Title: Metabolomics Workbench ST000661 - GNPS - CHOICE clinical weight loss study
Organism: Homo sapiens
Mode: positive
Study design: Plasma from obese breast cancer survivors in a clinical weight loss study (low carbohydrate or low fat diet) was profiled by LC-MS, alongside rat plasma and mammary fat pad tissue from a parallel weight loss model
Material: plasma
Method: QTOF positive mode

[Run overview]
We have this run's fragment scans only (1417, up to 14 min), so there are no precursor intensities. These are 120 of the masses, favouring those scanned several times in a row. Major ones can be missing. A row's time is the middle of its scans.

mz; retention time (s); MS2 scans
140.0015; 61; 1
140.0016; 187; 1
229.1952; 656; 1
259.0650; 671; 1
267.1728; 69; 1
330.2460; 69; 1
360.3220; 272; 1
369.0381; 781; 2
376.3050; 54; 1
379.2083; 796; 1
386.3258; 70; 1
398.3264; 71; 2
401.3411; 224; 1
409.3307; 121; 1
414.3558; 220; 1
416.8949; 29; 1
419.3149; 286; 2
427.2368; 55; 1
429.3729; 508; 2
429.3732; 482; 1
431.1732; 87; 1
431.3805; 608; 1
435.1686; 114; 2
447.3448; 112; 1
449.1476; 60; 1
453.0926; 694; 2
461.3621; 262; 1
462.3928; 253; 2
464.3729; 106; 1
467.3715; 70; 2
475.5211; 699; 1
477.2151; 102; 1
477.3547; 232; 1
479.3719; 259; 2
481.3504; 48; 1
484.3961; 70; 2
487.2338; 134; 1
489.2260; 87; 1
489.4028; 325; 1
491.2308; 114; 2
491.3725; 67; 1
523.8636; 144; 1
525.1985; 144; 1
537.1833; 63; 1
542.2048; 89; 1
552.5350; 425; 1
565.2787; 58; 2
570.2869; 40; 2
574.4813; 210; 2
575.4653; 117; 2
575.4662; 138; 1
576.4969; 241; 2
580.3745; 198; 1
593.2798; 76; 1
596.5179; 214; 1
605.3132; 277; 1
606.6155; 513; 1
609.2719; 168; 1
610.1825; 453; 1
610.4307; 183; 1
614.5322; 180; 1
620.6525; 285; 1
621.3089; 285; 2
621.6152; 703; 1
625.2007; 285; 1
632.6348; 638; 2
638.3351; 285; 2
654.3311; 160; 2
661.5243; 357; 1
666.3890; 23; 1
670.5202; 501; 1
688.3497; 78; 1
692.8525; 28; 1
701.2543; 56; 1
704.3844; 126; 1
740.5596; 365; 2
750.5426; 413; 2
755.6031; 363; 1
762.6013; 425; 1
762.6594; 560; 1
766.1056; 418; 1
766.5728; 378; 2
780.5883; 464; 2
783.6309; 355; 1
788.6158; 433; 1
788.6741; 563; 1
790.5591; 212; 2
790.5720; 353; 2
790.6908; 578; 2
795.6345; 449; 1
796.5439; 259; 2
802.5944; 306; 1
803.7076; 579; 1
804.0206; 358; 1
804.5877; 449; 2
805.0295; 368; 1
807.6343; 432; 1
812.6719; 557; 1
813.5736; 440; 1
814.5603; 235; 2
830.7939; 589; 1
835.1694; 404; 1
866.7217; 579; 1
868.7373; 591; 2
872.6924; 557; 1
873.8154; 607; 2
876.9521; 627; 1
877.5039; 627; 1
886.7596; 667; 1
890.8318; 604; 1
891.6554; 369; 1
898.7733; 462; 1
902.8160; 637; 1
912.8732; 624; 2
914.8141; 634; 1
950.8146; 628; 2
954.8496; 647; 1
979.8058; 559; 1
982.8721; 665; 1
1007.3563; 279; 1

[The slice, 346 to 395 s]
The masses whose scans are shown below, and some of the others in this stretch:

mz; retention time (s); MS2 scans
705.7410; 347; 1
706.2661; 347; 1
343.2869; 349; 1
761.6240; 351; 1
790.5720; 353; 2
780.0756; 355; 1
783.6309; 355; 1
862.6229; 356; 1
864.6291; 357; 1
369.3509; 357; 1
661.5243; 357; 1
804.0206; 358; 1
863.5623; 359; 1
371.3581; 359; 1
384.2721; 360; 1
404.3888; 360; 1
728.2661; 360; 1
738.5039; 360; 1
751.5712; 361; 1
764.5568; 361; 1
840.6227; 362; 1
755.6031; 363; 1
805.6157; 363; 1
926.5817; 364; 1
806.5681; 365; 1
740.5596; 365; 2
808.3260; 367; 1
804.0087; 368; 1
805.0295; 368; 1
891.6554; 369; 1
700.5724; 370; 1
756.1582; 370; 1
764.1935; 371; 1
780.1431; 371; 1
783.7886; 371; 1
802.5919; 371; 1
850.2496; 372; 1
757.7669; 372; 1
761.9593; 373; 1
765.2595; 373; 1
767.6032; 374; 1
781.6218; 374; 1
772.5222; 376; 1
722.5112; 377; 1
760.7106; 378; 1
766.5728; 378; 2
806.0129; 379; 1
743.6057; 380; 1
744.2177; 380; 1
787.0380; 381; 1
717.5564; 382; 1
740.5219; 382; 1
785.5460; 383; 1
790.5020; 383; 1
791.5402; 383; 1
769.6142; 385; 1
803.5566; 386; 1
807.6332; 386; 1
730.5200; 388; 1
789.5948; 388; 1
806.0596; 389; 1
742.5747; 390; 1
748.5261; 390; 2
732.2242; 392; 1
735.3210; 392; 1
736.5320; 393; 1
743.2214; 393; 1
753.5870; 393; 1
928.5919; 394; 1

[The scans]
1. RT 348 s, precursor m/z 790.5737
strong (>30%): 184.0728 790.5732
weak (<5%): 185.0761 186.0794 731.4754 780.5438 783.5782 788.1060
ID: ether phosphatidylcholine; PC O-38:7; C46H80NO7P; [M+H]+.
Peak formulas, by exact mass: 184.0728 = C5H15NO4P+; 790.5732 = C46H81NO7P+ precursor

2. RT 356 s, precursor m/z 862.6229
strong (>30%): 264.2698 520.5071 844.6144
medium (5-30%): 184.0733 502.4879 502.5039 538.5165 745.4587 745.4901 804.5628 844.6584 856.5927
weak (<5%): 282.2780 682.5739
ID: C46H87NO13, [M+H]+: Hex2Cer 18:1;O2/16:0 or an isomer (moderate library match). Belongs to dihexosylceramide.
Peak formulas, by exact mass: 264.2698 = C18H34N+; 282.2780 = C18H36NO+; 520.5071 = C34H66NO2+; 538.5165 = C34H68NO3+

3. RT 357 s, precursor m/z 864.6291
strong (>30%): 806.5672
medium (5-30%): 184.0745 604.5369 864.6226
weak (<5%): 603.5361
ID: Best ion formula, uncertain: C46H88NO13+. What was isolated is the M+2 isotope of that ion.

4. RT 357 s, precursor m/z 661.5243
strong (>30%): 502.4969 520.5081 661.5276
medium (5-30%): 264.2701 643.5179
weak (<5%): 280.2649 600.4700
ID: Likely the lipid PE-Cer 34:1;O2 (C36H73N2O6P, [M+H]+). (p = 0.73).
Peak formulas, by exact mass: 280.2649 = C18H34NO+; 502.4969 = C34H64NO+; 520.5081 = C34H66NO2+; 643.5179 = C36H72N2O5P+ loss of H2O; 661.5276 = C36H74N2O6P+ precursor

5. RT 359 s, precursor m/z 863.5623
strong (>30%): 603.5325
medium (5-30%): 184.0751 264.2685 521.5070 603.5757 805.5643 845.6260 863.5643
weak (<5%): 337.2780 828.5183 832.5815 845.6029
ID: Best ion formula, uncertain: C45H84O13P+. This ion alone may not settle the call. (p = 0.51).
Peak formulas, by exact mass: 521.5070 = C38H65+; 603.5325 = C39H71O4+; 863.5643 = C45H84O13P+ precursor

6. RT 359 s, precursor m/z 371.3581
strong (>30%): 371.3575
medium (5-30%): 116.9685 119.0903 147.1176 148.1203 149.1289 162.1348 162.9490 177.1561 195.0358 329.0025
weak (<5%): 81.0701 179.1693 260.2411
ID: Low-mass fragments fit 147.1176 C11H15+, 81.0701 C6H9+.

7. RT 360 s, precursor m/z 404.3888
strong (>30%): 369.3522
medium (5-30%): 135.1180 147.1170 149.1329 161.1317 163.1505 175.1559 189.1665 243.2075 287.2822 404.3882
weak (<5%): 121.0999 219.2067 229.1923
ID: Neutral losses: H2O + NH3 to 369.3522. Tentative formulas, best first: C27H50NO+ 0.81. The first would be C27H49NO as [M+H]+. If C27H50NO+: peaks explained: 369.3522 C27H45+, 161.1317 C12H17+, 149.1329 C11H17+, 147.1170 C11H15+.

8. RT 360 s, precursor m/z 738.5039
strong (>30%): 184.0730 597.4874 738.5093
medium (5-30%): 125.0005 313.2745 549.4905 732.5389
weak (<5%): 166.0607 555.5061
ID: Ion formula C41H73NO8P+; adduct and structure open. (p = 0.99). Class: Glycerophospholipids.
Peak formulas, by exact mass: 125.0005 = C2H6O4P+; 184.0730 = C5H15NO4P+; 313.2745 = C19H37O3+; 597.4874 = C39H65O4+; 738.5093 = C41H73NO8P+ precursor

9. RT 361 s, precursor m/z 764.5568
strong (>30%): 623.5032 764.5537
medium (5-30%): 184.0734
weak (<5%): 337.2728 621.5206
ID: Lipid: PC O-36:6 (C44H78NO7P, [M+H]+). Only the total of carbons and double bonds is known.
Peak formulas, by exact mass: 184.0734 = C5H15NO4P+; 337.2728 = C21H37O3+; 764.5537 = C44H79NO7P+ precursor

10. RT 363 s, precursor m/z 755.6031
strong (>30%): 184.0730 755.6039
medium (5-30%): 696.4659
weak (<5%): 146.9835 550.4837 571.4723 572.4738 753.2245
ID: Likely formula C43H83N2O6P ([M+H]+, ion C43H84N2O6P+). (p = 0.98). Class: Sphingolipids.
Peak formulas, by exact mass: 184.0730 = C5H15NO4P+; 755.6039 = C43H84N2O6P+ precursor

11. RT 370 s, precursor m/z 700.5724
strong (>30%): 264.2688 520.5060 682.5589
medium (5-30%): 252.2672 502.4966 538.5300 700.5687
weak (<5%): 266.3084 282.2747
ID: The fragments point to hexosylceramide: HexCer 18:1;O2/16:0, C40H77NO8, [M+H]+.
Peak formulas, by exact mass: 252.2672 = C17H34N+; 264.2688 = C18H34N+; 502.4966 = C34H64NO+; 520.5060 = C34H66NO2+; 682.5589 = C40H76NO7+ loss of H2O; 700.5687 = C40H78NO8+ precursor

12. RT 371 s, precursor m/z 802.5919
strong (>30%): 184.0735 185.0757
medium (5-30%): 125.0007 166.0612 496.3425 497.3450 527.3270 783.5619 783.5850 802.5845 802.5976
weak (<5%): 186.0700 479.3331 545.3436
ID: Likely the lipid PC 36:2;O (C44H84NO9P, [M+H]+). This scan alone may not settle the call. (p = 0.78).
Peak formulas, by exact mass: 125.0007 = C2H6O4P+; 184.0735 = C5H15NO4P+; 496.3425 = C24H51NO7P+; 802.5976 = C44H85NO9P+ precursor

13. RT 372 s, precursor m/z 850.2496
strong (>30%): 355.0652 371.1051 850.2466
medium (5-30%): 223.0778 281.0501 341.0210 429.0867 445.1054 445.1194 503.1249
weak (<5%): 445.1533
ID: Reads as siloxane background ion. (p = 0.95)

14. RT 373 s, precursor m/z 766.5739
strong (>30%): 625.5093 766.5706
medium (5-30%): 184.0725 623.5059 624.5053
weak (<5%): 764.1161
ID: Ion formula C44H81NO7P+; adduct and structure open. (p = 0.99). Class: Glycerophospholipids.
Peak formulas, by exact mass: 184.0725 = C5H15NO4P+; 623.5059 = C41H67O4+; 766.5706 = C44H81NO7P+ precursor

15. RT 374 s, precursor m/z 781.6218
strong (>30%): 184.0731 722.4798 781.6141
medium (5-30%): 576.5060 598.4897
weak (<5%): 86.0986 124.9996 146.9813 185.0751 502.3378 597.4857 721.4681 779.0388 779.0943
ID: Lipid SM 40:4;O2 (C45H85N2O6P, [M+H]+); chains and positions are not fixed.

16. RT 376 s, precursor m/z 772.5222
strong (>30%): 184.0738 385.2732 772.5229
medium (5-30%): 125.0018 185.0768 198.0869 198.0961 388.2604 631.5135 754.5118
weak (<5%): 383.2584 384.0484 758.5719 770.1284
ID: Ion formula C45H75NO7P+; adduct and structure open. (p = 0.99). Class: Glycerophospholipids.
Peak formulas, by exact mass: 184.0738 = C5H15NO4P+; 388.2604 = C20H39NO4P+; 772.5229 = C45H75NO7P+ precursor

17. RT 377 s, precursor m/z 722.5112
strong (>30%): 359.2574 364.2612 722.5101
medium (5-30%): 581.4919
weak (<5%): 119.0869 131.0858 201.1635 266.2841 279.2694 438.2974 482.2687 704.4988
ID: Likely formula C41H72NO7P ([M+H]+, ion C41H73NO7P+). (p = 0.98). Class: Glycerophospholipids.
Peak formulas, by exact mass: 266.2841 = C18H36N+; 279.2694 = C19H35O+; 359.2574 = C23H35O3+; 364.2612 = C18H39NO4P+; 482.2687 = C25H41NO6P+; 581.4919 = C39H65O3+; 704.4988 = C41H71NO6P+ loss of H2O; 722.5101 = C41H73NO7P+ precursor

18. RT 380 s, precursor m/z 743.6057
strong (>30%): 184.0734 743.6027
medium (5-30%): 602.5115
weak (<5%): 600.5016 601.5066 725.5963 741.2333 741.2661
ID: Lipid: SM 37:2;O2 (C42H83N2O6P, [M+H]+). Sum composition; the individual chains are not resolved.
Peak formulas, by exact mass: 184.0734 = C5H15NO4P+; 601.5066 = C34H70N2O4P+; 743.6027 = C42H84N2O6P+ precursor

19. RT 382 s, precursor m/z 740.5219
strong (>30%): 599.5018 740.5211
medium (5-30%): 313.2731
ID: Ion formula C41H75NO8P+; adduct and structure open. (p = 0.97). Class: Glycerophospholipids.
Peak formulas, by exact mass: 313.2731 = C19H37O3+; 599.5018 = C39H67O4+; 740.5211 = C41H75NO8P+ precursor

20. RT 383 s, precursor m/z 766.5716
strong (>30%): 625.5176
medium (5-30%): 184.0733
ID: Best ion formula, uncertain: C44H81NO7P+. (p = 0.74).
Peak formulas, by exact mass: 184.0733 = C5H15NO4P+

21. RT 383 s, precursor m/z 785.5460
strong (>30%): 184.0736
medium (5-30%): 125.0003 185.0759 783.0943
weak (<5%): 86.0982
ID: Best ion formula, uncertain: C42H78N2O9P+. (p = 0.77).
Peak formulas, by exact mass: 125.0003 = C2H6O4P+; 184.0736 = C5H15NO4P+

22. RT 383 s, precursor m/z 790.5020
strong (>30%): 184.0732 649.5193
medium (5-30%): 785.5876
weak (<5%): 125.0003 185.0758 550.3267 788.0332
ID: Best ion formula, uncertain: C42H74NNaO9P+. This ion alone may not settle the call. (p = 0.65)

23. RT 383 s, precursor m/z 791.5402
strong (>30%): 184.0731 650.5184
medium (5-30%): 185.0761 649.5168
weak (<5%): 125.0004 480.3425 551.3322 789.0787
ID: Best ion formula, uncertain: C45H77NO8P+. What was isolated is the M+1 isotope of that ion. (p = 0.79)

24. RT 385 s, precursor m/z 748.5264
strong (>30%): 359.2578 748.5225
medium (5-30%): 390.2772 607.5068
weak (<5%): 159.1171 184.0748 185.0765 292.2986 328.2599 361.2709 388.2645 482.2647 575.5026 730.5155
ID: Level 4: C43H75NO7P+.
Peak formulas, by exact mass: 184.0748 = C12H10NO+; 292.2986 = C20H38N+; 359.2578 = C23H35O3+; 388.2645 = C27H34NO+; 482.2647 = C25H41NO6P+; 575.5026 = C37H67O4+; 730.5155 = C43H73NO6P+ loss of H2O; 748.5225 = C43H75NO7P+ precursor

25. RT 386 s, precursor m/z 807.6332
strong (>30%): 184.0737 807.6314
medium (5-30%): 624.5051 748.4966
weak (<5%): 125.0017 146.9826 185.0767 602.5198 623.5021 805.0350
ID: A weak lead: SM 42:5;O2, C47H87N2O6P, [M+H]+. (p = 0.69).
Peak formulas, by exact mass: 184.0737 = C5H15NO4P+; 807.6314 = C47H88N2O6P+ precursor

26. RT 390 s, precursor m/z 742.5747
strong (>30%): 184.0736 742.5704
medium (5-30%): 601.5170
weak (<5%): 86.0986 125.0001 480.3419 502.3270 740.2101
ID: [M+H]+ of PC O-34:3, C42H80NO7P (rule-based lipid annotation). Sum composition; the individual chains are not resolved.
Peak formulas, by exact mass: 125.0001 = C2H6O4P+; 184.0736 = C5H15NO4P+; 502.3270 = C26H49NO6P+; 601.5170 = C39H69O4+; 742.5704 = C42H81NO7P+ precursor

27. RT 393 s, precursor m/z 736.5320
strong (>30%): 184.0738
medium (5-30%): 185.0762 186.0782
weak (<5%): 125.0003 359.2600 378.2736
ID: Likely formula C42H74NO7P ([M+H]+, ion C42H75NO7P+). (p = 0.82). Class: Glycerophospholipids.
Peak formulas, by exact mass: 184.0738 = C5H15NO4P+

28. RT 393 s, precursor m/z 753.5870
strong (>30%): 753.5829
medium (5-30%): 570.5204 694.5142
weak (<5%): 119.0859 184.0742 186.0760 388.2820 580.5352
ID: Neutral losses: C3H9N to 694.5142. Tentative formulas, best first: C43H82N2O6P+ 0.13.

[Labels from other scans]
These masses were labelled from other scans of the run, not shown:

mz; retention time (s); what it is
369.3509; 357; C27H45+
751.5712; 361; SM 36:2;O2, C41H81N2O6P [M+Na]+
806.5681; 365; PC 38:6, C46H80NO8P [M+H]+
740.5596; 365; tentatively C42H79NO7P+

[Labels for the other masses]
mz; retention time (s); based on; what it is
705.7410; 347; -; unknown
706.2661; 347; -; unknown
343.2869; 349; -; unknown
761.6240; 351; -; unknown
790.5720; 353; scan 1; PC O-38:7, C46H80NO7P [M+H]+
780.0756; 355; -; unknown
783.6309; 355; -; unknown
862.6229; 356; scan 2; tentatively Hex2Cer 18:1;O2/16:0 or an isomer, C46H87NO13 [M+H]+
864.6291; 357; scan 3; perhaps an isotope peak of C46H88NO13+
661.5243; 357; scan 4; likely PE-Cer 34:1;O2, C36H73N2O6P [M+H]+
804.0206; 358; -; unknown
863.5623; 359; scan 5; tentatively C45H84O13P+
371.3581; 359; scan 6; unknown
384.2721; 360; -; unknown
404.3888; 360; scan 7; unknown
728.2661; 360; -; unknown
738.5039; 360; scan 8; C41H73NO8P+
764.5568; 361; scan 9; PC O-36:6, C44H78NO7P [M+H]+
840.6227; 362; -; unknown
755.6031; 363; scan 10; probably C43H83N2O6P [M+H]+
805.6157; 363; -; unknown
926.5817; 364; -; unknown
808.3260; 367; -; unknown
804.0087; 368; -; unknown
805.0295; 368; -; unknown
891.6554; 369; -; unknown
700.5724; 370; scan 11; HexCer 18:1;O2/16:0, C40H77NO8 [M+H]+
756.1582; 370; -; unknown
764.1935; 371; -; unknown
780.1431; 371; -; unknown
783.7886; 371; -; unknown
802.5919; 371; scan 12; likely PC 36:2;O, C44H84NO9P [M+H]+
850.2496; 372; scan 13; probably a siloxane background ion
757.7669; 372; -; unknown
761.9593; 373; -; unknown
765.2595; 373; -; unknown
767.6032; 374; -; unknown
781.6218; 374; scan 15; likely SM 40:4;O2, C45H85N2O6P [M+H]+
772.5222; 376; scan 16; C45H75NO7P+
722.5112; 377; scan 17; probably C41H72NO7P [M+H]+
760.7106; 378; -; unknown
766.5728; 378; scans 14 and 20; C44H81NO7P+
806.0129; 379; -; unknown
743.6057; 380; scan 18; SM 37:2;O2, C42H83N2O6P [M+H]+
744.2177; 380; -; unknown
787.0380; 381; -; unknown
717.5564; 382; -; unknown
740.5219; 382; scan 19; C41H75NO8P+
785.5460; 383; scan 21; tentatively C42H78N2O9P+
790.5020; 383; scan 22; tentatively C42H74NNaO9P+
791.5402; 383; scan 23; perhaps an isotope peak of C45H77NO8P+
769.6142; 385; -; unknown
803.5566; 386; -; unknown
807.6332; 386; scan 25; tentatively SM 42:5;O2, C47H87N2O6P [M+H]+
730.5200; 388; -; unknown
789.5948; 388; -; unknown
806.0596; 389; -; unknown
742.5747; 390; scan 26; PC O-34:3, C42H80NO7P [M+H]+
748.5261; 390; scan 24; C43H75NO7P+
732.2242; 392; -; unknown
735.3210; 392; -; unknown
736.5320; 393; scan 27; probably C42H74NO7P [M+H]+
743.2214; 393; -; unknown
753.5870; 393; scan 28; unknown
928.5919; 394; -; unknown